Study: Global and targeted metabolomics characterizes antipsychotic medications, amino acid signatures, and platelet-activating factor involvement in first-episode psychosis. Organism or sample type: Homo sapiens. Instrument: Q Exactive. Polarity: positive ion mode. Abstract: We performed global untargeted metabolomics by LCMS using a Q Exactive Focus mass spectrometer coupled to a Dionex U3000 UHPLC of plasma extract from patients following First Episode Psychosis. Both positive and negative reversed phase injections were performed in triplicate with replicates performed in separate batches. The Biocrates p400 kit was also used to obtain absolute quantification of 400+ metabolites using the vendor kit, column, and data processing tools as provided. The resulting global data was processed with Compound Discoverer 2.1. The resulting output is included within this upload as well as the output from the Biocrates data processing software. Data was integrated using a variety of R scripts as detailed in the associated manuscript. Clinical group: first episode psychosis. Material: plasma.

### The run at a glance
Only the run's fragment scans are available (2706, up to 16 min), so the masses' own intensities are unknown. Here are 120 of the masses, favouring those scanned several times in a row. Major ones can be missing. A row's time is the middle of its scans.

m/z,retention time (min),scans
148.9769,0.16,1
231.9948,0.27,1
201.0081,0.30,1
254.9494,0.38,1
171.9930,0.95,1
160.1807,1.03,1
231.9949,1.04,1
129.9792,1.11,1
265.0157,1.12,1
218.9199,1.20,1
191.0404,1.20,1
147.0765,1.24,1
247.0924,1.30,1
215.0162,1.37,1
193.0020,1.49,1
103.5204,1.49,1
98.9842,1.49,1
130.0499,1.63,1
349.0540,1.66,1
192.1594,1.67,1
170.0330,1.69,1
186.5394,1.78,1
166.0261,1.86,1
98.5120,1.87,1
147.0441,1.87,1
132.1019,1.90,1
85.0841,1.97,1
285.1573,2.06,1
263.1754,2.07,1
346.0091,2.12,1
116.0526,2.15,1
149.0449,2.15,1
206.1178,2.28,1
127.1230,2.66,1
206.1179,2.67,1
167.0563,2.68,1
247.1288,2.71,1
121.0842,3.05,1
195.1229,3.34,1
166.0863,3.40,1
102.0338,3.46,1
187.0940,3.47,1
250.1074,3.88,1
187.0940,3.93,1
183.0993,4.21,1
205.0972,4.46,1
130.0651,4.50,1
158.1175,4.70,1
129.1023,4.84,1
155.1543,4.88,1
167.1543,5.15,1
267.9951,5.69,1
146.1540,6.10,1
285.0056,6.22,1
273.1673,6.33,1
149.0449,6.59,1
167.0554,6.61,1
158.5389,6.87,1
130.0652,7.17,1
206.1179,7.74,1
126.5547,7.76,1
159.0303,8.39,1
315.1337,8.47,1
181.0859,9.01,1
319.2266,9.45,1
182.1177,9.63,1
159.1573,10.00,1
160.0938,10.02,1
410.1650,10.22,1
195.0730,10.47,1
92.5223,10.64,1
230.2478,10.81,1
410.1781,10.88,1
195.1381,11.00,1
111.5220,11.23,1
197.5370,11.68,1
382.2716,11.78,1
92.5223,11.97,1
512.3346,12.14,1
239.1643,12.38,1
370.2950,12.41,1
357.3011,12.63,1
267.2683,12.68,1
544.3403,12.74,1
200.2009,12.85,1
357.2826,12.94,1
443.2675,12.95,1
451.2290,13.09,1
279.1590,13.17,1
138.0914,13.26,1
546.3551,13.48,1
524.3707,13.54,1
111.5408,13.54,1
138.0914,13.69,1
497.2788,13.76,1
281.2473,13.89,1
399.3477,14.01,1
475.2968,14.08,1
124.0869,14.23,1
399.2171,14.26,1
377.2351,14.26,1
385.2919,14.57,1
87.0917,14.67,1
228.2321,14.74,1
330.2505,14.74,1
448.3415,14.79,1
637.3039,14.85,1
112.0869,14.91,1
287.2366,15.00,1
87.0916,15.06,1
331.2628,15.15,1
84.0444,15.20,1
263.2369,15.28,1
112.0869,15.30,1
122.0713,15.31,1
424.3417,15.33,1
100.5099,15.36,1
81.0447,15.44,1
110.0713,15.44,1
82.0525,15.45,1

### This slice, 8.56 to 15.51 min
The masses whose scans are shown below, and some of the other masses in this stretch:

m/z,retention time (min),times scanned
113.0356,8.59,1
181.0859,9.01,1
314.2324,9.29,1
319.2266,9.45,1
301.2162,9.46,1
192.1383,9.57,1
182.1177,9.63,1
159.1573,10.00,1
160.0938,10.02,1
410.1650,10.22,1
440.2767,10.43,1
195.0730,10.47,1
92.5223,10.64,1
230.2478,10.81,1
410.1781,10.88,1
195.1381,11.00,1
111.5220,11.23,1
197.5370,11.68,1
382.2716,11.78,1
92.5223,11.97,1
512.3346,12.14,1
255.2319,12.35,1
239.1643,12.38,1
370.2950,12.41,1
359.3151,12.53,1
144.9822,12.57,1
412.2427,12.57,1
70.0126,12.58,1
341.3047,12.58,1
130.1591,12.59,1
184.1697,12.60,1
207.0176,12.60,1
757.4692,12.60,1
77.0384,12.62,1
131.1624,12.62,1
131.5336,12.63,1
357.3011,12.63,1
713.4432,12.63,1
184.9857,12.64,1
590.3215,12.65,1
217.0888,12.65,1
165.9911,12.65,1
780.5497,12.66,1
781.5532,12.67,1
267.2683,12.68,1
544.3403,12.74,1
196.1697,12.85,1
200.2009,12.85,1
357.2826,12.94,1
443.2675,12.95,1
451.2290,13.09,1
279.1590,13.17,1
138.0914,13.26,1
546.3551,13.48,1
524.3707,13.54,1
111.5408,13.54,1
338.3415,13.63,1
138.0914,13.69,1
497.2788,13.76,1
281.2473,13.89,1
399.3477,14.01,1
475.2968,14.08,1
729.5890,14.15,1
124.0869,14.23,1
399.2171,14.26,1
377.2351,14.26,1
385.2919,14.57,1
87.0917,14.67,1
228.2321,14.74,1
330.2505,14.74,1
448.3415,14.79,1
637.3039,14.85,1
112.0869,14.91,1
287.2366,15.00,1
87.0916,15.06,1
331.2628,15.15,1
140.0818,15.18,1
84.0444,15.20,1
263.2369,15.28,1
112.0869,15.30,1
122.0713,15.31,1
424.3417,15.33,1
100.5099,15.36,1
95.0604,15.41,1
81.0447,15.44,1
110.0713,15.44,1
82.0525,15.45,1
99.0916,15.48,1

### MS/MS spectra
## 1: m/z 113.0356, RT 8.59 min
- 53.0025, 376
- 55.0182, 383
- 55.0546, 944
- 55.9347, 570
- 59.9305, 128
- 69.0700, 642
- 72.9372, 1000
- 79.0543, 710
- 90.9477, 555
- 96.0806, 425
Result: Low-mass fragments fit 55.0182 C3H3O+.

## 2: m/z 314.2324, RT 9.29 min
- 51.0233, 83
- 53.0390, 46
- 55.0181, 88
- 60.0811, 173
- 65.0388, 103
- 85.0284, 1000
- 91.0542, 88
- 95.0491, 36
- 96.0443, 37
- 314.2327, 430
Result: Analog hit: CAR 10:0 | [M+H]+ | delta -2.0157 | -H2. Likely C17H31NO4, observed as [M+H]+. The scaffold is a hypothesis.
Annotated peaks: 55.0181 C3H3O+ | 60.0811 C3H10N+ | 65.0388 C5H5+ | 85.0284 C4H5O2+ | 314.2327 C17H32NO4+ precursor

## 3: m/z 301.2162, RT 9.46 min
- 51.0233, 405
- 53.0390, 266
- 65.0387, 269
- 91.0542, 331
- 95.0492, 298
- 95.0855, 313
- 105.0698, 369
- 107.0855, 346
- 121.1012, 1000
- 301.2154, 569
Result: Ion formula C20H29O2+; adduct and structure open.
Annotated peaks: 51.0233 C4H3+ | 53.0390 C4H5+ | 65.0387 C5H5+ | 91.0542 C7H7+ | 95.0492 C6H7O+ | 95.0855 C7H11+ | 105.0698 C8H9+ | 107.0855 C8H11+ | 121.1012 C9H13+ | 301.2154 C20H29O2+ precursor
Ranked candidates for C20H28O2 [M+H]+: Tetrachyrin, C=C1CC23CCC4C5(C)CCCC4(OC5=O)C2(C)CCC1C3 6% | Doianoterpene A, CC1=CC23CCC4C5(C)CCCC4(C(=O)OC5)C2CCC1C3 5% | not listed 89%

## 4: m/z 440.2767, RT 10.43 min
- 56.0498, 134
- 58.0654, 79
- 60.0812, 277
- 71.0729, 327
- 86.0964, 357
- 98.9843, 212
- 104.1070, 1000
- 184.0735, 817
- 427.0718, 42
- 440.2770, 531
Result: Lipid: LPC 12:0 (C20H42NO7P, [M+H]+). Branching and the place of the chain on the backbone are not determined.
Annotated peaks: 56.0498 C3H6N+ | 58.0654 C3H8N+ | 60.0812 C3H10N+ | 86.0964 C5H12N+ | 98.9843 H4O4P+ | 104.1070 C5H14NO+ | 184.0735 C5H15NO4P+ | 440.2770 C20H43NO7P+ precursor

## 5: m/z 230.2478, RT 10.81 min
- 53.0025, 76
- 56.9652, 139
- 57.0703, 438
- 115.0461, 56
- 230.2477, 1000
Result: Ion formula C14H32NO+; adduct and structure open.
Annotated peaks: 57.0703 C4H9+ | 230.2477 C14H32NO+ precursor

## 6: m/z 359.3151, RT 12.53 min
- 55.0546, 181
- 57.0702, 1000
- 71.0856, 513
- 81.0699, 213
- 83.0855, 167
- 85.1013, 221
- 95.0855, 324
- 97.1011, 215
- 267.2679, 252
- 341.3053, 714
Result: C21H42O4, seen as [M+H]+: MG 18:0. The spectrum gives chain length, not branching or attachment site. Belongs to monoacylglycerol.
Annotated peaks: 55.0546 C4H7+ | 57.0702 C4H9+ | 71.0856 C5H11+ | 81.0699 C6H9+ | 83.0855 C6H11+ | 85.1013 C6H13+ | 95.0855 C7H11+ | 97.1011 C7H13+ | 267.2679 C18H35O+ (loss of C3H8O3) | 341.3053 C21H41O3+ (loss of H2O)

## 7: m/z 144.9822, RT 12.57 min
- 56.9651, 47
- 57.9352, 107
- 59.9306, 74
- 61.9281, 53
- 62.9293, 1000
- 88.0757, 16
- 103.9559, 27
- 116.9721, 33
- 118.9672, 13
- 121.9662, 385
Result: Likely inorganic or metal-containing ion.

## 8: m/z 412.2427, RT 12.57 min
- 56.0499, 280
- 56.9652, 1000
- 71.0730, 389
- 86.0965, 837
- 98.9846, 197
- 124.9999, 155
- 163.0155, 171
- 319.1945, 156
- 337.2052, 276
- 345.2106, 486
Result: Low-mass fragments fit 86.0965 C5H12N+, 56.0499 C3H6N+.

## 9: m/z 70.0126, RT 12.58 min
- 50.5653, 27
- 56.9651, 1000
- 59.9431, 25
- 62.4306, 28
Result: Likely inorganic or metal-containing ion. A better scan would help confirm this.

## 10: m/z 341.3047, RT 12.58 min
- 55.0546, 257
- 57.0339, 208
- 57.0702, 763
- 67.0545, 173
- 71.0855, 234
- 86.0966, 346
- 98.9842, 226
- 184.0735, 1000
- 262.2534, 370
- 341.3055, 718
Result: Elutes with scan 6, and together they fit one molecule, C21H42O4, as [M+H]+ there and [M+H-H2O]+ here. Going by this scan only: Low-mass fragments fit 86.0966 C5H12N+, 71.0855 C5H11+, 67.0545 C5H7+, 57.0702 C4H9+, 57.0339 C3H5O+, 55.0546 C4H7+.

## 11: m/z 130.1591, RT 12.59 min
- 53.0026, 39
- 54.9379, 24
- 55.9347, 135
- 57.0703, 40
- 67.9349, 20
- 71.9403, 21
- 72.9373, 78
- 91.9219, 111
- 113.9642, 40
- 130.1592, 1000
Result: Tentative composition C8H20N+.

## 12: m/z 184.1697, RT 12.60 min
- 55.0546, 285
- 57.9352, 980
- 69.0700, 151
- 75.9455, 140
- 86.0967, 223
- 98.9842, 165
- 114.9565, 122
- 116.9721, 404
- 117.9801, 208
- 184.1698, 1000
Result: Tentative composition C11H22NO+. Much of the strong signal is not assigned to this ion.

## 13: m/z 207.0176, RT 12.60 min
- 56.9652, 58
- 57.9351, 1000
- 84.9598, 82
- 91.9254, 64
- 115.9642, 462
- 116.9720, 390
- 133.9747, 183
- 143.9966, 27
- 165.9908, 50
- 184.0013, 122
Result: Likely inorganic or metal-containing ion.

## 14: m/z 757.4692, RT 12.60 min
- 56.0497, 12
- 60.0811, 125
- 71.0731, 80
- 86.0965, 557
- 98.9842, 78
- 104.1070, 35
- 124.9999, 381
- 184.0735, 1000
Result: Low-mass fragments fit 86.0965 C5H12N+, 60.0811 C3H10N+.

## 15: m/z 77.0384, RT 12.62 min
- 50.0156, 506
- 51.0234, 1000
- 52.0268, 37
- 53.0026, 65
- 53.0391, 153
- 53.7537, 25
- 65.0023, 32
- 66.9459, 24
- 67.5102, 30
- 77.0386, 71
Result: Tentative composition C6H5+.
Annotated peaks: 50.0156 C4H2+• | 51.0234 C4H3+ (loss of C2H2) | 77.0386 C6H5+ precursor

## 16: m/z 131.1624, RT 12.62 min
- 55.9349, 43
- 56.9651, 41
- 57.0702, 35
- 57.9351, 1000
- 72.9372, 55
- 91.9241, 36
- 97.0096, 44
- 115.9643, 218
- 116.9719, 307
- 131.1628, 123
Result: Likely inorganic or metal-containing ion.

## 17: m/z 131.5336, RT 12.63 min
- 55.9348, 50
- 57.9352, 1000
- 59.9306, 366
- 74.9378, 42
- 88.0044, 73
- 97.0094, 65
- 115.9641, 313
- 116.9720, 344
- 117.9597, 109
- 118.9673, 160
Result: Likely inorganic or metal-containing ion.

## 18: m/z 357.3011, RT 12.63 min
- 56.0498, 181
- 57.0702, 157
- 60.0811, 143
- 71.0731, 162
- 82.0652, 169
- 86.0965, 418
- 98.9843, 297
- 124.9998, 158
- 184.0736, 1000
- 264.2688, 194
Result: Low-mass fragments fit 86.0965 C5H12N+, 82.0652 C5H8N+, 60.0811 C3H10N+, 57.0702 C4H9+, 56.0498 C3H6N+. Ranked ion formulas (unconfirmed): C22H37N4+, score 0.18.

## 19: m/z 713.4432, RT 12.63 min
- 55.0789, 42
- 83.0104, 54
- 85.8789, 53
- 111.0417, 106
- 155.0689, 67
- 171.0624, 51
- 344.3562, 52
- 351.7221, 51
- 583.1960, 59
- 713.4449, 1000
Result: [M+Na]+ of C36H66O12; best candidate, uncertain: Octoxynol-11, CC(C)(C)CC(C)(C)c1ccc(OCCOCCOCCOCCOCCOCCOCCOCCOCCOCCOCCO)cc1. Another ion of the same compound would help confirm this.
Annotated peaks: 83.0104 C2H4NaO2+ | 111.0417 C4H8NaO2+ | 155.0689 C6H12NaO3+ | 171.0624 C6H12NaO4+ | 713.4449 C36H66NaO12+ precursor

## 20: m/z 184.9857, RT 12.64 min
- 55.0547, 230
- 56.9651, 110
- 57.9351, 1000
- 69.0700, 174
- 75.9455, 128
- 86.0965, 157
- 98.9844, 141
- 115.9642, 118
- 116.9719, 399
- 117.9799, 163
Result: Likely inorganic or metal-containing ion.

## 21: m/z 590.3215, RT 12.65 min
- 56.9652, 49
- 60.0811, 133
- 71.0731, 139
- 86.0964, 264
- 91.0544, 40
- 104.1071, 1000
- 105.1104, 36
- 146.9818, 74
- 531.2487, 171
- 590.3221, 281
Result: A weak lead: LPC 22:6, C30H50NO7P, [M+Na]+.
Annotated peaks: 60.0811 C3H10N+ | 86.0964 C5H12N+ | 104.1071 C5H14NO+ | 146.9818 C2H5NaO4P+ | 531.2487 C27H41NaO7P+ (loss of C3H9N) | 590.3221 C30H50NNaO7P+ precursor

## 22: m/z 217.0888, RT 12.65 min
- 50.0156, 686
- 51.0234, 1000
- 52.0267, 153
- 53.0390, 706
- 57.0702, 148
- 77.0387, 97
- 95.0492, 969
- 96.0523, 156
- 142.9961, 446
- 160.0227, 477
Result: Low-mass fragments fit 95.0492 C6H7O+, 57.0702 C4H9+, 53.0390 C4H5+, 51.0234 C4H3+. Ranked ion formulas (unconfirmed): C10H17O3S+, score 0.32.

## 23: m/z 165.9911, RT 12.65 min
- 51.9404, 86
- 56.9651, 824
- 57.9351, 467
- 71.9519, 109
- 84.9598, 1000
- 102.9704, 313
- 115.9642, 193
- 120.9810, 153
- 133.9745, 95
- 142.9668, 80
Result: Likely inorganic or metal-containing ion.

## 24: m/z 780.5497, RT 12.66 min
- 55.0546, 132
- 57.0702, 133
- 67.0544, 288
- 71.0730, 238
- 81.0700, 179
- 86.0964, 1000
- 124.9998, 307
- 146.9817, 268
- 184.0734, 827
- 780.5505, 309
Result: A weak lead: PC 36:5, C44H78NO8P, [M+H]+.
Annotated peaks: 55.0546 C4H7+ | 57.0702 C4H9+ | 67.0544 C5H7+ | 81.0700 C6H9+ | 86.0964 C5H12N+ | 124.9998 C2H6O4P+ | 184.0734 C5H15NO4P+ | 780.5505 C44H79NO8P+ precursor

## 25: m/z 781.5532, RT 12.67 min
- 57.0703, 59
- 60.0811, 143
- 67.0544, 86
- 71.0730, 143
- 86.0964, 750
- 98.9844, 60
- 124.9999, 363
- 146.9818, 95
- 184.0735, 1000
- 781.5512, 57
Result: Tentative composition C42H80NNaO8P+. What was isolated is the M+1 isotope of that ion.

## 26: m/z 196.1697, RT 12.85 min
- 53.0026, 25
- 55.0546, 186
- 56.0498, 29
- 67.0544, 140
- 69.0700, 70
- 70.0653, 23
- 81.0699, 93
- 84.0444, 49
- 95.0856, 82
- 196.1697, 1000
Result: Ion C12H22NO+, likely [M+H]+ of C12H21NO; structure open.
Annotated peaks: 53.0026 C3HO+ | 55.0546 C4H7+ | 56.0498 C3H6N+ | 67.0544 C5H7+ | 69.0700 C5H9+ | 70.0653 C4H8N+ | 81.0699 C6H9+ | 84.0444 C4H6NO+ | 95.0856 C7H11+ | 196.1697 C12H22NO+ precursor
Ranked candidates for C12H21NO [M+H]+: 5-[(E)-oct-1-enyl]pyrrolidin-2-one, CCCCCCC=CC1CCC(=O)N1 16% | not listed 84%

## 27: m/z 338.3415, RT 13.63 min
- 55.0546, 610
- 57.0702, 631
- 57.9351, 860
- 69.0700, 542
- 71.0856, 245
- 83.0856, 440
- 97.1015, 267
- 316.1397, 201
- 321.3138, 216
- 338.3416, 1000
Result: Ion formula C22H44NO+; adduct and structure open.
Annotated peaks: 55.0546 C4H7+ | 57.0702 C4H9+ | 69.0700 C5H9+ | 71.0856 C5H11+ | 83.0856 C6H11+ | 97.1015 C7H13+ | 321.3138 C22H41O+ (loss of NH3) | 338.3416 C22H44NO+ precursor

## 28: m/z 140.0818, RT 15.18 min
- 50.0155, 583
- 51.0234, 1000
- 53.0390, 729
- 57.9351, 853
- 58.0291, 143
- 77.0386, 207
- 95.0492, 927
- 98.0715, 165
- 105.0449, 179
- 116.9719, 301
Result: Ion formula C6H10N3O+; adduct and structure open.
Annotated peaks: 50.0155 C4H2+• | 51.0234 C4H3+ (loss of C2H7N3O) | 53.0390 C4H5+ (loss of C2H5N3O) | 58.0291 C2H4NO+ (loss of C4H6N2) | 98.0715 C4H8N3+ (loss of C2H2O) | 105.0449 C6H5N2+ (loss of H2O + NH3)

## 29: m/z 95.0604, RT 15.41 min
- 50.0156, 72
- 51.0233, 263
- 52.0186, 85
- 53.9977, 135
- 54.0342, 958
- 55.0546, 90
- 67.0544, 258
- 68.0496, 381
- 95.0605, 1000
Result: Ion formula C5H7N2+; adduct and structure open.
Annotated peaks: 51.0233 C4H3+ (loss of CH4N2) | 52.0186 C3H2N+ (loss of C2H5N) | 54.0342 C3H4N+ (loss of C2H3N) | 55.0546 C4H7+ (loss of CN2) | 68.0496 C4H6N+ (loss of HCN) | 95.0605 C5H7N2+ precursor

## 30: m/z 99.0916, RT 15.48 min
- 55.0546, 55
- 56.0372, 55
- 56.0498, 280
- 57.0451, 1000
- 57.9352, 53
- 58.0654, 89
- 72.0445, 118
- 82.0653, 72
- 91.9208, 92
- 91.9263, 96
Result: Ion C5H11N2+, likely [M+H]+ of C5H10N2; structure open.
Annotated peaks: 55.0546 C4H7+ (loss of CH4N2) | 56.0498 C3H6N+ (loss of C2H5N) | 57.0451 C2H5N2+ (loss of C3H6) | 58.0654 C3H8N+ (loss of C2H3N) | 82.0653 C5H8N+ (loss of NH3)

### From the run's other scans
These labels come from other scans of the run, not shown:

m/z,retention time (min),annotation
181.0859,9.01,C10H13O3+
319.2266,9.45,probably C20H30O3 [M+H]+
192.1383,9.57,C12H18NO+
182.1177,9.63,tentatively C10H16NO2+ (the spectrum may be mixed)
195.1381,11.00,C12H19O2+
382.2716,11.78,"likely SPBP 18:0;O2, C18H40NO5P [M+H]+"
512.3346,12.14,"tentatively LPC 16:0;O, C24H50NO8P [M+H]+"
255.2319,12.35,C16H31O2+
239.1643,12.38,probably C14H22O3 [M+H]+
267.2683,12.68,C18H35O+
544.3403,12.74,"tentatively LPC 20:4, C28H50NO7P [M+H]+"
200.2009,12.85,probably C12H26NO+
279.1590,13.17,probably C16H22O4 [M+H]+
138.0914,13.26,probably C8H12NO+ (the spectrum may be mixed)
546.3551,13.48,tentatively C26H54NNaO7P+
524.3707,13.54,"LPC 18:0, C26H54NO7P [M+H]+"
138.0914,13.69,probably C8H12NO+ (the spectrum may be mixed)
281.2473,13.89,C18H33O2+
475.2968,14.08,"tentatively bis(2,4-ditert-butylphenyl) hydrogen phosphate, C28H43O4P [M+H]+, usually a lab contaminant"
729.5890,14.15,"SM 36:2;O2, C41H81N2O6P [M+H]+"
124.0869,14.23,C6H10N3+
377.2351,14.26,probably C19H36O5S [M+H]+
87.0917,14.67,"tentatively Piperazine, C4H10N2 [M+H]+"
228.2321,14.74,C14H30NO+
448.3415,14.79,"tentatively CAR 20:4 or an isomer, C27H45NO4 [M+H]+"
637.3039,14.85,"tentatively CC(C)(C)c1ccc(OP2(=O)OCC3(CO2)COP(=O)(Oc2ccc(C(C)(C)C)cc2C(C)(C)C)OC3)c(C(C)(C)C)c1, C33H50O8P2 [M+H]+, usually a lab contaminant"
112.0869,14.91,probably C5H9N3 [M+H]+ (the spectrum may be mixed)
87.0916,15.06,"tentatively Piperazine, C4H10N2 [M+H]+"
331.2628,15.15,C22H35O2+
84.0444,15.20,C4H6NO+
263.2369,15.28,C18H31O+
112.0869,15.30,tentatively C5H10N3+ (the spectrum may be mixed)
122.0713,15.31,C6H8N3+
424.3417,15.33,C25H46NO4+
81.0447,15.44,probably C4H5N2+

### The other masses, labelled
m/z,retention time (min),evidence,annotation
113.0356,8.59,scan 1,unknown
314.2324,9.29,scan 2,probably C17H31NO4 [M+H]+
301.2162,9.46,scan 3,C20H29O2+
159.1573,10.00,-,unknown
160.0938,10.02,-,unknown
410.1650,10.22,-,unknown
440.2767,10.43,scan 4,"LPC 12:0, C20H42NO7P [M+H]+"
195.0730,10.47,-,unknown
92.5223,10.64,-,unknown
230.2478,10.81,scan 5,C14H32NO+
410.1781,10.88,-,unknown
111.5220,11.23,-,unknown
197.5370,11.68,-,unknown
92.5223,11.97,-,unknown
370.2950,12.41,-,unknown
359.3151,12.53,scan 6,"putatively MG 18:0, C21H42O4 [M+H]+"
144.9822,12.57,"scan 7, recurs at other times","probably an inorganic or metal-containing ion (perhaps background, or a peak's tail)"
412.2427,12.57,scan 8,unknown
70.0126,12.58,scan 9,probably an inorganic or metal-containing ion
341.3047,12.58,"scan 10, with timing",probably [M+H-H2O]+ of the molecule that gives 359.3151 (putatively MG 18:0)
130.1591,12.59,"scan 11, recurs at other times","tentatively C8H20N+ (perhaps background, or a peak's tail)"
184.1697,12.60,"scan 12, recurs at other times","tentatively C11H22NO+ (the spectrum may be mixed) (perhaps background, or a peak's tail)"
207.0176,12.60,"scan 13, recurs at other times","probably an inorganic or metal-containing ion (perhaps background, or a peak's tail)"
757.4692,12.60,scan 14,unknown
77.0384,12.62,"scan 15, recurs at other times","tentatively C6H5+ (perhaps background, or a peak's tail)"
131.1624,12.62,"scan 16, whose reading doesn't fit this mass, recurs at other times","unknown (perhaps background, or a peak's tail)"
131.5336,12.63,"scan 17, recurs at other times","probably an inorganic or metal-containing ion (perhaps background, or a peak's tail)"
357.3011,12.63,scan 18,unknown
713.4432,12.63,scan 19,"tentatively Octoxynol-11, C36H66O12 [M+Na]+, usually a lab contaminant"
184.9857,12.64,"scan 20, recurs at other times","probably an inorganic or metal-containing ion (perhaps background, or a peak's tail)"
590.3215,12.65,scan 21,"tentatively LPC 22:6, C30H50NO7P [M+Na]+"
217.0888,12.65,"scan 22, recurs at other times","unknown (perhaps background, or a peak's tail)"
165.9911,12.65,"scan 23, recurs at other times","probably an inorganic or metal-containing ion (perhaps background, or a peak's tail)"
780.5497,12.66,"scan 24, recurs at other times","tentatively PC 36:5, C44H78NO8P [M+H]+ (perhaps background, or a peak's tail)"
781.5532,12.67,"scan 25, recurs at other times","perhaps an isotope peak of C42H80NNaO8P+ (perhaps background, or a peak's tail)"
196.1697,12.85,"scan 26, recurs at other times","probably C12H21NO [M+H]+ (perhaps background, or a peak's tail)"
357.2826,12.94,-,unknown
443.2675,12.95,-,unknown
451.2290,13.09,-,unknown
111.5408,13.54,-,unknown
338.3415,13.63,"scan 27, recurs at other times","C22H44NO+ (perhaps background, or a peak's tail)"
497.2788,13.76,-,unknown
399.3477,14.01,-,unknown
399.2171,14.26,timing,probably [M+Na]+ of the molecule that gives 377.2351 (C19H36O5S)
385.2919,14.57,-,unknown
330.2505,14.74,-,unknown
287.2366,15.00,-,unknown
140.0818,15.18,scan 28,C6H10N3O+
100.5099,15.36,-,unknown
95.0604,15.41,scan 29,C5H7N2+
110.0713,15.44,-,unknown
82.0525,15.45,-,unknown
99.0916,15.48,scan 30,probably C5H10N2 [M+H]+

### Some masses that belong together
- At 12.53 min, 2 masses probably come from one molecule, putatively MG 18:0 (C21H42O4): 359.3151 [M+H]+ and 341.3047 [M+H-H2O]+.
- At 14.26 min, 2 masses probably come from one molecule, C19H36O5S: 377.2351 [M+H]+ and 399.2171 [M+Na]+.